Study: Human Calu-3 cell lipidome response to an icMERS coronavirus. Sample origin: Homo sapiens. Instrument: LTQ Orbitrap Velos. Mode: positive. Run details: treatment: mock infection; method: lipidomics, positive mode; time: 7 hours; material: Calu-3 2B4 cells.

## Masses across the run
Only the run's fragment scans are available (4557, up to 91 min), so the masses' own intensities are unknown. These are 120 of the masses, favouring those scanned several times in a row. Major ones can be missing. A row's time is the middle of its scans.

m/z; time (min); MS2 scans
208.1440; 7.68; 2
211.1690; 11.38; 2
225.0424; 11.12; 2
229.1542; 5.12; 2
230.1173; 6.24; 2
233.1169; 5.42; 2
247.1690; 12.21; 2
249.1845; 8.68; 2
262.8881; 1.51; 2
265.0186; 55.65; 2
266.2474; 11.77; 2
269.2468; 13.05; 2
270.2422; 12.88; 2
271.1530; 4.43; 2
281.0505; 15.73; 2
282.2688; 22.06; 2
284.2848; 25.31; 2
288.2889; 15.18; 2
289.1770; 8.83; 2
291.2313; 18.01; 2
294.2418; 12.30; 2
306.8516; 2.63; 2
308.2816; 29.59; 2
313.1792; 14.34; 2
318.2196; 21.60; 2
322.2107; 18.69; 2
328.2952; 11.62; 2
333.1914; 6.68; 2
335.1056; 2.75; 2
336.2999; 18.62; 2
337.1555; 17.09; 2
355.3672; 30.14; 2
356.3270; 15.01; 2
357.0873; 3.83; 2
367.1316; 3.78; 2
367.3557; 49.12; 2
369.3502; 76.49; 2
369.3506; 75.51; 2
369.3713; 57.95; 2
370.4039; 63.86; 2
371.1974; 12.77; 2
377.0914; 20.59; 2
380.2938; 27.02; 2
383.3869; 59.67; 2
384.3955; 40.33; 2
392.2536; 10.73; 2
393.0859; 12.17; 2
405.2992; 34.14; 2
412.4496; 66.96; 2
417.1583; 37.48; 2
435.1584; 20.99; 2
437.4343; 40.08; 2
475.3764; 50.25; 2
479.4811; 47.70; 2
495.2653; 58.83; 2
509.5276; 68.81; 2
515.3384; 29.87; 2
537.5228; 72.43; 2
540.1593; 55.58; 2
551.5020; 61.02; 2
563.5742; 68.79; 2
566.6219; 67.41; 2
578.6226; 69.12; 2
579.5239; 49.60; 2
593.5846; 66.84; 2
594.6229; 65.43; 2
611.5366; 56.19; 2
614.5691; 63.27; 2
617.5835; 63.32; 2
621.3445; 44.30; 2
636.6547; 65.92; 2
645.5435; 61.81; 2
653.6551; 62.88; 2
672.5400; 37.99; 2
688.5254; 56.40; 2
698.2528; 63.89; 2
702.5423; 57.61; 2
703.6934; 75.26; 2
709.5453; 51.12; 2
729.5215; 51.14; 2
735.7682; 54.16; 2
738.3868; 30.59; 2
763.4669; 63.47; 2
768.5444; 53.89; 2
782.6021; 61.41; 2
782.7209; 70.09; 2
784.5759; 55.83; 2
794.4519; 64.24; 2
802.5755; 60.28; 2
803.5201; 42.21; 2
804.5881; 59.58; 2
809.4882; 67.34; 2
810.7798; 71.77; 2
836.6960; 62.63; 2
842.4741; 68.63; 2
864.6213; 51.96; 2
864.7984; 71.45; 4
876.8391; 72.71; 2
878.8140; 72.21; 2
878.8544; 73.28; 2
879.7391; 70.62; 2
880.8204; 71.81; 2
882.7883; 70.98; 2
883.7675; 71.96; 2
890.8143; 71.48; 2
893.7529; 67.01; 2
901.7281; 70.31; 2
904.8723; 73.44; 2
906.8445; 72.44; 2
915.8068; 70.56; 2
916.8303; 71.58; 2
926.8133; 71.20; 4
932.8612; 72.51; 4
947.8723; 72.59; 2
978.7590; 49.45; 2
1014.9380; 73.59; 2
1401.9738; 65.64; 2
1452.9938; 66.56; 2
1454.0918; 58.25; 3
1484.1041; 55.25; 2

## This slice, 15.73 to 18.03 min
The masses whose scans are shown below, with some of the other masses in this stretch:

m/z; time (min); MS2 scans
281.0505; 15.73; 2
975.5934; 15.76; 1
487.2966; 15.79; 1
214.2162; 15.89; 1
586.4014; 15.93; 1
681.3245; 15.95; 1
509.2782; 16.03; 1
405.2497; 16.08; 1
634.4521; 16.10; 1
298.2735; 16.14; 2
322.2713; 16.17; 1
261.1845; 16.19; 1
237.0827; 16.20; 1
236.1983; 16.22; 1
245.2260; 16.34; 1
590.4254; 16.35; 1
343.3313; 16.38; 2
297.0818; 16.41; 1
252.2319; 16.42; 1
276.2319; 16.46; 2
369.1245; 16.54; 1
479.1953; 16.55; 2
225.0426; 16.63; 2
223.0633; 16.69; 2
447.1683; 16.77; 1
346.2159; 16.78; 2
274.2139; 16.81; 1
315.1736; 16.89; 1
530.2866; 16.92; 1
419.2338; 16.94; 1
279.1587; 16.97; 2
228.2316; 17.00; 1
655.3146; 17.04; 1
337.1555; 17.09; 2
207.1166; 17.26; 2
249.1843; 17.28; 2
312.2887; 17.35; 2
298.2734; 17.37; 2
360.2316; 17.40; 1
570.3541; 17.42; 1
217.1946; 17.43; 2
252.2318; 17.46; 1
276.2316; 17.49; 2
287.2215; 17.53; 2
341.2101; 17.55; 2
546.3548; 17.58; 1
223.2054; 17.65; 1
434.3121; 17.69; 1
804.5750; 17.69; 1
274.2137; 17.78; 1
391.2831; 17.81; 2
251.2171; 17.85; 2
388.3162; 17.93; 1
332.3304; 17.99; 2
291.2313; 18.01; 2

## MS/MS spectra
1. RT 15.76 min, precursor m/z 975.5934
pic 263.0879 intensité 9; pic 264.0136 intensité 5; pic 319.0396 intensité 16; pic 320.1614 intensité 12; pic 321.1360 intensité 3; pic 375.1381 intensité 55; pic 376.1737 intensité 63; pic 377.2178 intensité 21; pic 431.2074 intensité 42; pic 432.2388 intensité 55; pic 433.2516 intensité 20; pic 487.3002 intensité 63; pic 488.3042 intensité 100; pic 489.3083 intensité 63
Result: Tentative composition C58H87O8P2+. The selected precursor is its M+2 isotope peak. (p = 0.69)

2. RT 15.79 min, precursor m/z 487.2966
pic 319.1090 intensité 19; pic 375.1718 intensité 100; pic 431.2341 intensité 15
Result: [M+H]+ of C29H43O4P; best candidate, uncertain: CC(C)(C)c1cc2c(c(C(C)(C)C)c1)OP(=O)(O)Oc1c(cc(C(C)(C)C)cc1C(C)(C)C)C2. (p = 0.54). Likely class: Organic phosphoric acids and derivatives.
Annotated peaks:
  319.1090: C17H20O4P+
  375.1718: C21H28O4P+
  431.2341: C25H36O4P+ loss of C4H8
Ranked candidates for C29H43O4P [M+H]+:
  CC(C)(C)c1cc2c(c(C(C)(C)C)c1)OP(=O)(O)Oc1c(cc(C(C)(C)C)cc1C(C)(C)C)C2 0.54
  CC(C)(C)c1ccc2c(C(C)(C)C)c1Cc1c(C(C)(C)C)ccc(c1C(C)(C)C)OP(=O)(O)O2 0.04
  COP1(=O)Oc2c(cc(C(C)(C)C)cc2C(C)(C)C)-c2cc(C(C)(C)C)cc(C(C)(C)C)c2O1 0.04
  CC(C)(C)c1cc2c(c(C(C)(C)C)c1)Cc1c(cc(C(C)(C)C)cc1C(C)(C)C)OP(=O)(O)O2 0.04
  other 0.34

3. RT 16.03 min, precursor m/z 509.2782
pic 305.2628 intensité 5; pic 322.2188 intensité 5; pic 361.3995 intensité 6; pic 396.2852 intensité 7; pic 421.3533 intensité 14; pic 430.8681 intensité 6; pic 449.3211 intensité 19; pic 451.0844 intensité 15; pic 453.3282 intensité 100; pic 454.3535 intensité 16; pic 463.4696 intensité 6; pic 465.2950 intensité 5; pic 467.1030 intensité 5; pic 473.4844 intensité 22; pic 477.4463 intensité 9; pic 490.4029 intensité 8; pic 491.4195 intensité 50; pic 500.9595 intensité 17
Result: Tentative composition C29H43NaO4P+. Another ion of the same compound would help confirm this.

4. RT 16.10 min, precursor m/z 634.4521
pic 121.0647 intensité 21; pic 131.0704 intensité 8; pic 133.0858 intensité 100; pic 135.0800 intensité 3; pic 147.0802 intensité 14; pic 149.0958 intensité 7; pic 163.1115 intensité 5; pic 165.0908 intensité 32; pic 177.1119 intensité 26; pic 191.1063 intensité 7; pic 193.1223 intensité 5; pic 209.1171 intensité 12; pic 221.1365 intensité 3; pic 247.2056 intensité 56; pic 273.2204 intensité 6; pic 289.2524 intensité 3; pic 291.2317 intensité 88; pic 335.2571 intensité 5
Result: [M+NH4]+ of C33H60O10; best candidate, uncertain: Nonoxynol-9, CCCCCCCCCc1ccc(OCCOCCOCCOCCOCCOCCOCCOCCOCCO)cc1. (p = 0.52). Likely class: Phenol ethers.
Annotated peaks:
  121.0647: C8H9O+
  131.0704: C6H11O3+
  133.0858: C6H13O3+
  147.0802: C10H11O+
  149.0958: C10H13O+
  163.1115: C11H15O+
  165.0908: C10H13O2+
  177.1119: C8H17O4+
  191.1063: C12H15O2+
  193.1223: C12H17O2+
  209.1171: C12H17O3+
  247.2056: C17H27O+
  273.2204: C19H29O+
  291.2317: C19H31O2+
  335.2571: C21H35O3+
Ranked candidates for C33H60O10 [M+NH4]+:
  Nonoxynol-9, CCCCCCCCCc1ccc(OCCOCCOCCOCCOCCOCCOCCOCCOCCO)cc1 0.52
  CCC(C)CCC(CC)c1ccc(OCCOCCOCCOCCOCCOCCOCCOCCOCCO)cc1 0.07
  CCC(C)CC(C)(CC)c1ccc(OCCOCCOCCOCCOCCOCCOCCOCCOCCO)cc1 0.06
  CCCCCCC(C)(C)c1ccc(OCCOCCOCCOCCOCCOCCOCCOCCOCCO)cc1 0.05
  other 0.30

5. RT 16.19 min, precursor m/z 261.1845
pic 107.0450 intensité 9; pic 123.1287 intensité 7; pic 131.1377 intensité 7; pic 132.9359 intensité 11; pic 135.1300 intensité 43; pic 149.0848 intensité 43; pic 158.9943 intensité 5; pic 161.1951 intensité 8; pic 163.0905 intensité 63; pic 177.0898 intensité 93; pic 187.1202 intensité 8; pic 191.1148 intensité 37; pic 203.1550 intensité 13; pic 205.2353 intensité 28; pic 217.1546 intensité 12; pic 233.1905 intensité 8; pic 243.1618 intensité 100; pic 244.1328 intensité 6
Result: Tentative composition C17H25O2+. A better scan would help confirm this. Much of the strong signal is not assigned to this ion.

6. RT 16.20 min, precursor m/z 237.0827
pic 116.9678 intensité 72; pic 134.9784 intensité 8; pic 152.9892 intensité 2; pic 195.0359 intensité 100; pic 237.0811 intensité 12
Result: Reads as inorganic or metal-containing ion. (p = 0.93)

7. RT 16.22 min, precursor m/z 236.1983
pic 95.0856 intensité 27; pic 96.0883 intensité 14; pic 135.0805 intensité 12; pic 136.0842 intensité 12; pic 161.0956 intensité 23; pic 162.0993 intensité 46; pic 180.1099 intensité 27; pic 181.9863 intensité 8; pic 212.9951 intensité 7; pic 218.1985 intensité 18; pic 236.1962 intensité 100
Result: Tentative composition C13H27NNaO+. Another ion of the same compound would help confirm this.

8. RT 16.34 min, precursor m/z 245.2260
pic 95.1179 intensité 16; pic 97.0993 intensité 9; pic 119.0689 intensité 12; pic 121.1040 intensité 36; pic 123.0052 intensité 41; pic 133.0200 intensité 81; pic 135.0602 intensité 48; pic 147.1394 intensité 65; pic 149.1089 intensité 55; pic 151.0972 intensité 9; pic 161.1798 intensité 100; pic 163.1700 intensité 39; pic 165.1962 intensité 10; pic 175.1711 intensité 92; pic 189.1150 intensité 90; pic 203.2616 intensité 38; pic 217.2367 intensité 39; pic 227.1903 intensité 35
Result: Composition C18H29+; not identified further. A better scan would help confirm this. Much of the strong signal is not assigned to this ion.

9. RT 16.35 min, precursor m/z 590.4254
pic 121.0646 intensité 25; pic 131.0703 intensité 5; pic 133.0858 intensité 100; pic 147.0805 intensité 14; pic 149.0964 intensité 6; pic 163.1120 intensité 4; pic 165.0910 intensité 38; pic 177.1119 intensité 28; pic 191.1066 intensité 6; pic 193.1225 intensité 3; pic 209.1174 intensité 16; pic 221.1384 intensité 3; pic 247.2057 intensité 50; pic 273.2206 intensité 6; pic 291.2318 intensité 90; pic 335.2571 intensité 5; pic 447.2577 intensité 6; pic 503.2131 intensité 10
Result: Tentatively CCCCCCCCCc1ccc(OCCOCCOCCOCCOCCOCCOCCOCCO)cc1 or a related isomer (C31H56O9, [M+NH4]+). (p = 0.52).
Annotated peaks:
  121.0646: C8H9O+
  131.0703: C6H11O3+
  147.0805: C10H11O+
  149.0964: C10H13O+
  163.1120: C11H15O+
  165.0910: C10H13O2+
  191.1066: C12H15O2+
  209.1174: C12H17O3+
  247.2057: C17H27O+
  273.2206: C19H29O+
  291.2318: C19H31O2+
  447.2577: C22H39O9+
Ranked candidates for C31H56O9 [M+NH4]+:
  CCCCCCCCCc1ccc(OCCOCCOCCOCCOCCOCCOCCOCCO)cc1 0.32
  CCCCCCC(C)(C)c1ccc(OCCOCCOCCOCCOCCOCCOCCOCCO)cc1 0.06
  CCC(C)CCC(CC)c1ccc(OCCOCCOCCOCCOCCOCCOCCOCCO)cc1 0.04
  CCCCC(CCCC)c1ccc(OCCOCCOCCOCCOCCOCCOCCOCCO)cc1 0.04
  CCCCCC(C)(CC)c1ccc(OCCOCCOCCOCCOCCOCCOCCOCCO)cc1 0.03
  other 0.51

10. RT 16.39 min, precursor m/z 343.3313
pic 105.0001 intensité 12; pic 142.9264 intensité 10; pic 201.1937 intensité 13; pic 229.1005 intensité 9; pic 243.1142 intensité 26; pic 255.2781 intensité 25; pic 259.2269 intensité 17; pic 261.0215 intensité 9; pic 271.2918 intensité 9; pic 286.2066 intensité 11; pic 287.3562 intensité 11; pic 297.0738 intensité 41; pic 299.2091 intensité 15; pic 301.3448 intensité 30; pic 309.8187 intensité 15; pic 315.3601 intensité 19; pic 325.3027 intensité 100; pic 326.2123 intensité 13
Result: Tentative composition C20H43N2O2+. A better scan would help confirm this. Much of the strong signal is not assigned to this ion.

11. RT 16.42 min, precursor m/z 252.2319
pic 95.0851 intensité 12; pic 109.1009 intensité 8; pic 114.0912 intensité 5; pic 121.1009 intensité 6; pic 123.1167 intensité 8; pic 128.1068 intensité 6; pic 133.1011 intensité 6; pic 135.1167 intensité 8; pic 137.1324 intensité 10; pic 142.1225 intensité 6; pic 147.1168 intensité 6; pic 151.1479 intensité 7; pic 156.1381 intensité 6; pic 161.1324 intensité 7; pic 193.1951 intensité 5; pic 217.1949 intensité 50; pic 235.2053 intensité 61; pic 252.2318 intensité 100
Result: Ion C16H30NO+, likely [M+H]+ of C16H29NO; structure open. (p = 0.85). Likely class: Fatty Acyls.
Annotated peaks:
  95.0851: C7H11+
  109.1009: C8H13+
  114.0912: C6H12NO+
  121.1009: C9H13+
  123.1167: C9H15+
  128.1068: C7H14NO+
  133.1011: C10H13+
  135.1167: C10H15+
  137.1324: C10H17+
  142.1225: C8H16NO+
  151.1479: C11H19+
  156.1381: C9H18NO+ loss of C7H12
  193.1951: C14H25+ loss of C2H5NO
  217.1949: C16H25+ loss of H2O + NH3
  235.2053: C16H27O+ loss of NH3
  252.2318: C16H30NO+ (precursor)

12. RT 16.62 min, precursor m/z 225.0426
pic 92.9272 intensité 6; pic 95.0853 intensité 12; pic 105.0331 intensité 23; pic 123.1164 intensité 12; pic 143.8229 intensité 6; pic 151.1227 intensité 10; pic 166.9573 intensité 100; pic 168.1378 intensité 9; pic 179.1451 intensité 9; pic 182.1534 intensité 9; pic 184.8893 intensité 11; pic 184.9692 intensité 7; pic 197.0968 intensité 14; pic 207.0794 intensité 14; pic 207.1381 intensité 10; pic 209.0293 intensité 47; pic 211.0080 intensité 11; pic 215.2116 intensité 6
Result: No formula scored well. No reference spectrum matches.

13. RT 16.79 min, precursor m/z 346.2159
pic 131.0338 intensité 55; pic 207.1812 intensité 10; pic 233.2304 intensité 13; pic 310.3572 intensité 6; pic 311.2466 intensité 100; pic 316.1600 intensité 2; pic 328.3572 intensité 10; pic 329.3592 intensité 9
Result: Tentative composition C24H28NO+. A better scan would help confirm this. Much of the strong signal is not assigned to this ion.

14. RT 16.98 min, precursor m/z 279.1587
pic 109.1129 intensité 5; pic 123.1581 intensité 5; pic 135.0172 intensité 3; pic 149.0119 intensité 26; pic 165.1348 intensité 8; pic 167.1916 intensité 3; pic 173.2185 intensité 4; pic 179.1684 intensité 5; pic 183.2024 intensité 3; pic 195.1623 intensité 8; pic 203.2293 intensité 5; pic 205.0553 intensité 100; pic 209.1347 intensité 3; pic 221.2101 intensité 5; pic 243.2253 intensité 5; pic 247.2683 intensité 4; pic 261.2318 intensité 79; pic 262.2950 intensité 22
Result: Composition C16H23O4+; not identified further. A better scan would help confirm this. Much of the strong signal is not assigned to this ion.

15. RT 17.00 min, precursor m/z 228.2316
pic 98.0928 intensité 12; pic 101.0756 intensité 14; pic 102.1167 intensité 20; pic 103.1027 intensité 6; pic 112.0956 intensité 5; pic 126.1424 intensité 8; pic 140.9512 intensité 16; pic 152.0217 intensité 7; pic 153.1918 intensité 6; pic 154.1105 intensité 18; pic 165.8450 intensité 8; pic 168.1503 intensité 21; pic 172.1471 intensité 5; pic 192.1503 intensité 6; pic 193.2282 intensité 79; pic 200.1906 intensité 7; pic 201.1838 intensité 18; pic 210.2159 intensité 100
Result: Tentative composition C14H30NO+. A better scan would help confirm this. Much of the strong signal is not assigned to this ion.

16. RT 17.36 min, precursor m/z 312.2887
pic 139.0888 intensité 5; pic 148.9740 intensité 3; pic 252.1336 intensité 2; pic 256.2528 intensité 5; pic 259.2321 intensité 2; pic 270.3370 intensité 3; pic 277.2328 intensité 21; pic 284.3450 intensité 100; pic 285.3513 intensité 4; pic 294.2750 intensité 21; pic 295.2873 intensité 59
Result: Tentative composition C19H38NO2+. Much of the strong signal is not assigned to this ion.

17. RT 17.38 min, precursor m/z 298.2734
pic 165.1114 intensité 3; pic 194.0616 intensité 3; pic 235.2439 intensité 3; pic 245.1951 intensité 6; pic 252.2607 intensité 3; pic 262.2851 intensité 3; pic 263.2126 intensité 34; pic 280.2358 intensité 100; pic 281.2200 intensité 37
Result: Tentative composition C18H36NO2+. A better scan would help confirm this. Much of the strong signal is not assigned to this ion.

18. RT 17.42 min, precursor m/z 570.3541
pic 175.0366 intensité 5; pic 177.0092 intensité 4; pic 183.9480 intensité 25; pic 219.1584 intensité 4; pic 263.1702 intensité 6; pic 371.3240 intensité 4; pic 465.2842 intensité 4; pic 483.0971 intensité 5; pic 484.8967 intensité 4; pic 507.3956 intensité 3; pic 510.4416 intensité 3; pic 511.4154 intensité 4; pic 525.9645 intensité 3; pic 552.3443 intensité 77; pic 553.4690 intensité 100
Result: Tentative composition C30H53NO7P+. Much of the strong signal is not assigned to this ion.

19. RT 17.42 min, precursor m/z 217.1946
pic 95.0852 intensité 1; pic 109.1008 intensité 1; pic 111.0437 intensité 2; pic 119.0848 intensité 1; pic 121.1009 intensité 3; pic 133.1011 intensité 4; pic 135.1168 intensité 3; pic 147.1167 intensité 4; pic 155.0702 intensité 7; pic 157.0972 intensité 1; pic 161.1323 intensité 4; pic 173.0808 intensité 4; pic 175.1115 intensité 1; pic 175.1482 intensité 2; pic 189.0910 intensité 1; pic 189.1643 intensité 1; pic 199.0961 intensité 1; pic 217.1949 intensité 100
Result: Composition C16H25+; not identified further. (p = 1.00).
Annotated peaks:
  95.0852: C7H11+
  109.1008: C8H13+
  119.0848: C9H11+ loss of C7H14
  121.1009: C9H13+ loss of C7H12
  133.1011: C10H13+ loss of C6H12
  135.1168: C10H15+ loss of C6H10
  147.1167: C11H15+ loss of C5H10
  161.1323: C12H17+ loss of C4H8
  175.1482: C13H19+ loss of C3H6
  189.1643: C14H21+ loss of C2H4
  217.1949: C16H25+ (precursor)

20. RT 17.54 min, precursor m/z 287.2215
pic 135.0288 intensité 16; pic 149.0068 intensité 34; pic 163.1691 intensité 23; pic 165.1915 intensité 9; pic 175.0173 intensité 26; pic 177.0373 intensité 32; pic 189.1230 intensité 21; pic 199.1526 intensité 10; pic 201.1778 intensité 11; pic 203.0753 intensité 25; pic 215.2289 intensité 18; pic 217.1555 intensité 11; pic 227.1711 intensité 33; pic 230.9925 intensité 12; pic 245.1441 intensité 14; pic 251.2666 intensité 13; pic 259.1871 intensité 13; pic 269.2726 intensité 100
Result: Tentative composition C16H31O4+. A better scan would help confirm this. Much of the strong signal is not assigned to this ion.

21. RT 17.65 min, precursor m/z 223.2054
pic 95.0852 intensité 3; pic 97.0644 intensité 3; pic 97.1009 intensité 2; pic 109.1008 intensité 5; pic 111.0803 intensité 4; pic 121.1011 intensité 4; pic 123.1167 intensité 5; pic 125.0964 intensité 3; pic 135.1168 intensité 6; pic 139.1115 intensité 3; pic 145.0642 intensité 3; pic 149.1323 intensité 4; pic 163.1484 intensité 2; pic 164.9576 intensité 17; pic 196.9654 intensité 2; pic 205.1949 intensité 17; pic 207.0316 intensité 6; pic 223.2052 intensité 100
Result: Ion C15H27O+, likely [M+H]+ of C15H26O; structure open. (p = 0.80).
Annotated peaks:
  95.0852: C7H11+
  97.0644: C6H9O+
  97.1009: C7H13+
  109.1008: C8H13+
  111.0803: C7H11O+
  121.1011: C9H13+
  123.1167: C9H15+
  125.0964: C8H13O+ loss of C7H14
  135.1168: C10H15+ loss of C5H12O
  139.1115: C9H15O+ loss of C6H12
  149.1323: C11H17+ loss of C4H10O
  163.1484: C12H19+ loss of C3H8O
  205.1949: C15H25+ loss of H2O
  223.2052: C15H27O+ (precursor)

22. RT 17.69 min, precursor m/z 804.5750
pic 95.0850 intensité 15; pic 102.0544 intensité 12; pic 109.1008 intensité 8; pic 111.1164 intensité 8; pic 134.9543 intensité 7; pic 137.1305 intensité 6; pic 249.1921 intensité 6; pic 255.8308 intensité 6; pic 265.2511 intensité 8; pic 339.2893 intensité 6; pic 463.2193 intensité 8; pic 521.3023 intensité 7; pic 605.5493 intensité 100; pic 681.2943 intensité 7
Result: Tentative composition C43H83NO10P+. (p = 0.56).
Annotated peaks:
  95.0850: C7H11+
  102.0544: C4H8NO2+
  109.1008: C8H13+
  111.1164: C8H15+
  339.2893: C21H39O3+
  605.5493: C39H73O4+

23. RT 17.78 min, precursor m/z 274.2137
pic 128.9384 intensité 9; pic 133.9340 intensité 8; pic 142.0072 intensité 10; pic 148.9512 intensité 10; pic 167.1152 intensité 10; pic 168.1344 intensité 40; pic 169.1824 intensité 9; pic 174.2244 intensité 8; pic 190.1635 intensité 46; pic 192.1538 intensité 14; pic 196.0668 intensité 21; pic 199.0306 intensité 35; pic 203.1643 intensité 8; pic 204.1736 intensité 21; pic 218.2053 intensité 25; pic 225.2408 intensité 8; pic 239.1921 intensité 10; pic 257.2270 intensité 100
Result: Composition C16H29NNaO+; not identified further. Another ion of the same compound would help confirm this. Much of the strong signal is not assigned to this ion.

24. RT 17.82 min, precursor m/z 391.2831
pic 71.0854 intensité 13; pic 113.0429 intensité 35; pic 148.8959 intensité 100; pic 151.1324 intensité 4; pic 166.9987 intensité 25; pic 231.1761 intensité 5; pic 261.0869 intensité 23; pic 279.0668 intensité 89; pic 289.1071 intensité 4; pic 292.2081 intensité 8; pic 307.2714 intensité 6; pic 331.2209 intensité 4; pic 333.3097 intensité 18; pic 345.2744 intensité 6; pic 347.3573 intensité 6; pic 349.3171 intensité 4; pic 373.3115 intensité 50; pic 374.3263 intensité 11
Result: Tentative composition C24H39O4+. Much of the strong signal is not assigned to this ion.

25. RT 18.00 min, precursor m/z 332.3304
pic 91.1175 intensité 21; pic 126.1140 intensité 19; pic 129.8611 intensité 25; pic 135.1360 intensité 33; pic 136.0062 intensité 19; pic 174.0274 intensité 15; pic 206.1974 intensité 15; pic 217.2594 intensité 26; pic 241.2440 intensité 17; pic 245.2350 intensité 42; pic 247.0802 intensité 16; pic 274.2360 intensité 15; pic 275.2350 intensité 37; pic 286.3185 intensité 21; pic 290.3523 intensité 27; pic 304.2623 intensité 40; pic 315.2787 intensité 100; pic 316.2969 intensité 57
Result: Tentative composition C23H42N+.

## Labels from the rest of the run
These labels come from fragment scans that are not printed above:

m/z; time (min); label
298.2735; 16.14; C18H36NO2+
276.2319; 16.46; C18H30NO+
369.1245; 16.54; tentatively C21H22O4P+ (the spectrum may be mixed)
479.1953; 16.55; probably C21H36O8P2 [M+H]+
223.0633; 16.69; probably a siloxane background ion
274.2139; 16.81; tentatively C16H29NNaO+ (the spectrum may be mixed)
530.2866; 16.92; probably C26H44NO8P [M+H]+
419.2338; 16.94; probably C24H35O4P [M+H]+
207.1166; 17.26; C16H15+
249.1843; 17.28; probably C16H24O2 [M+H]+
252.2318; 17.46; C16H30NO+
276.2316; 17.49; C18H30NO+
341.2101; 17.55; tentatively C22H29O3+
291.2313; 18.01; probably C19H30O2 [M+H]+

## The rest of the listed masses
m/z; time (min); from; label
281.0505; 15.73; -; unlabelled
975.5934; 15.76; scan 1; perhaps an isotope peak of C58H87O8P2+
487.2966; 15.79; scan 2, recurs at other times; tentatively CC(C)(C)c1cc2c(c(C(C)(C)C)c1)OP(=O)(O)Oc1c(cc(C(C)(C)C)cc1C(C)(C)C)C2, C29H43O4P [M+H]+, usually a lab contaminant (perhaps background, or a peak's tail)
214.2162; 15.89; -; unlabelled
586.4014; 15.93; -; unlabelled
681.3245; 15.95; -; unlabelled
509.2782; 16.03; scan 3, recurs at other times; tentatively C29H43NaO4P+ (perhaps background, or a peak's tail)
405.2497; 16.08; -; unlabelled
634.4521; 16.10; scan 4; tentatively Nonoxynol-9, C33H60O10 [M+NH4]+, usually a lab contaminant
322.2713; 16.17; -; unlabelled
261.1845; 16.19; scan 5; tentatively C17H25O2+ (the spectrum may be mixed)
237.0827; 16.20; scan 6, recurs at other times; probably an inorganic or metal-containing ion (perhaps background, or a peak's tail)
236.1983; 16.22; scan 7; tentatively C13H27NNaO+
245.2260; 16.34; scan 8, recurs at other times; probably C18H29+ (the spectrum may be mixed) (perhaps background, or a peak's tail)
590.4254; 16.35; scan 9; tentatively CCCCCCCCCc1ccc(OCCOCCOCCOCCOCCOCCOCCOCCO)cc1 or an isomer, C31H56O9 [M+NH4]+, usually a lab contaminant
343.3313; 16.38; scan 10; tentatively C20H43N2O2+ (the spectrum may be mixed)
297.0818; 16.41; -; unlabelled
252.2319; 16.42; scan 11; probably C16H29NO [M+H]+
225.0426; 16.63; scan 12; unlabelled
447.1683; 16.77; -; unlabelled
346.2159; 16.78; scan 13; tentatively C24H28NO+ (the spectrum may be mixed)
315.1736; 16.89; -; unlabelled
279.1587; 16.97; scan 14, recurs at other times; probably C16H23O4+ (the spectrum may be mixed) (perhaps background, or a peak's tail)
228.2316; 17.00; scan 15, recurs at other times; tentatively C14H30NO+ (the spectrum may be mixed) (perhaps background, or a peak's tail)
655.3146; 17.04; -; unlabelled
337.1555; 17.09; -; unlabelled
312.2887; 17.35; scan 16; tentatively C19H38NO2+ (the spectrum may be mixed)
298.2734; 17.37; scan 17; tentatively C18H36NO2+ (the spectrum may be mixed)
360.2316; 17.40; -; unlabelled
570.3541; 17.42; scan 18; tentatively C30H53NO7P+ (the spectrum may be mixed)
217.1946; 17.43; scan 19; C16H25+
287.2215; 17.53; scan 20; tentatively C16H31O4+ (the spectrum may be mixed)
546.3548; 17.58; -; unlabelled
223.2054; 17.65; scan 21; probably C15H26O [M+H]+
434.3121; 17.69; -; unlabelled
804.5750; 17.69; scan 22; tentatively C43H83NO10P+
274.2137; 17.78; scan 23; probably C16H29NNaO+ (the spectrum may be mixed)
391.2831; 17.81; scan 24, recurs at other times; tentatively C24H39O4+ (the spectrum may be mixed) (perhaps background, or a peak's tail)
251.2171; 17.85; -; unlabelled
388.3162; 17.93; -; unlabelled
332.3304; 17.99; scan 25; tentatively C23H42N+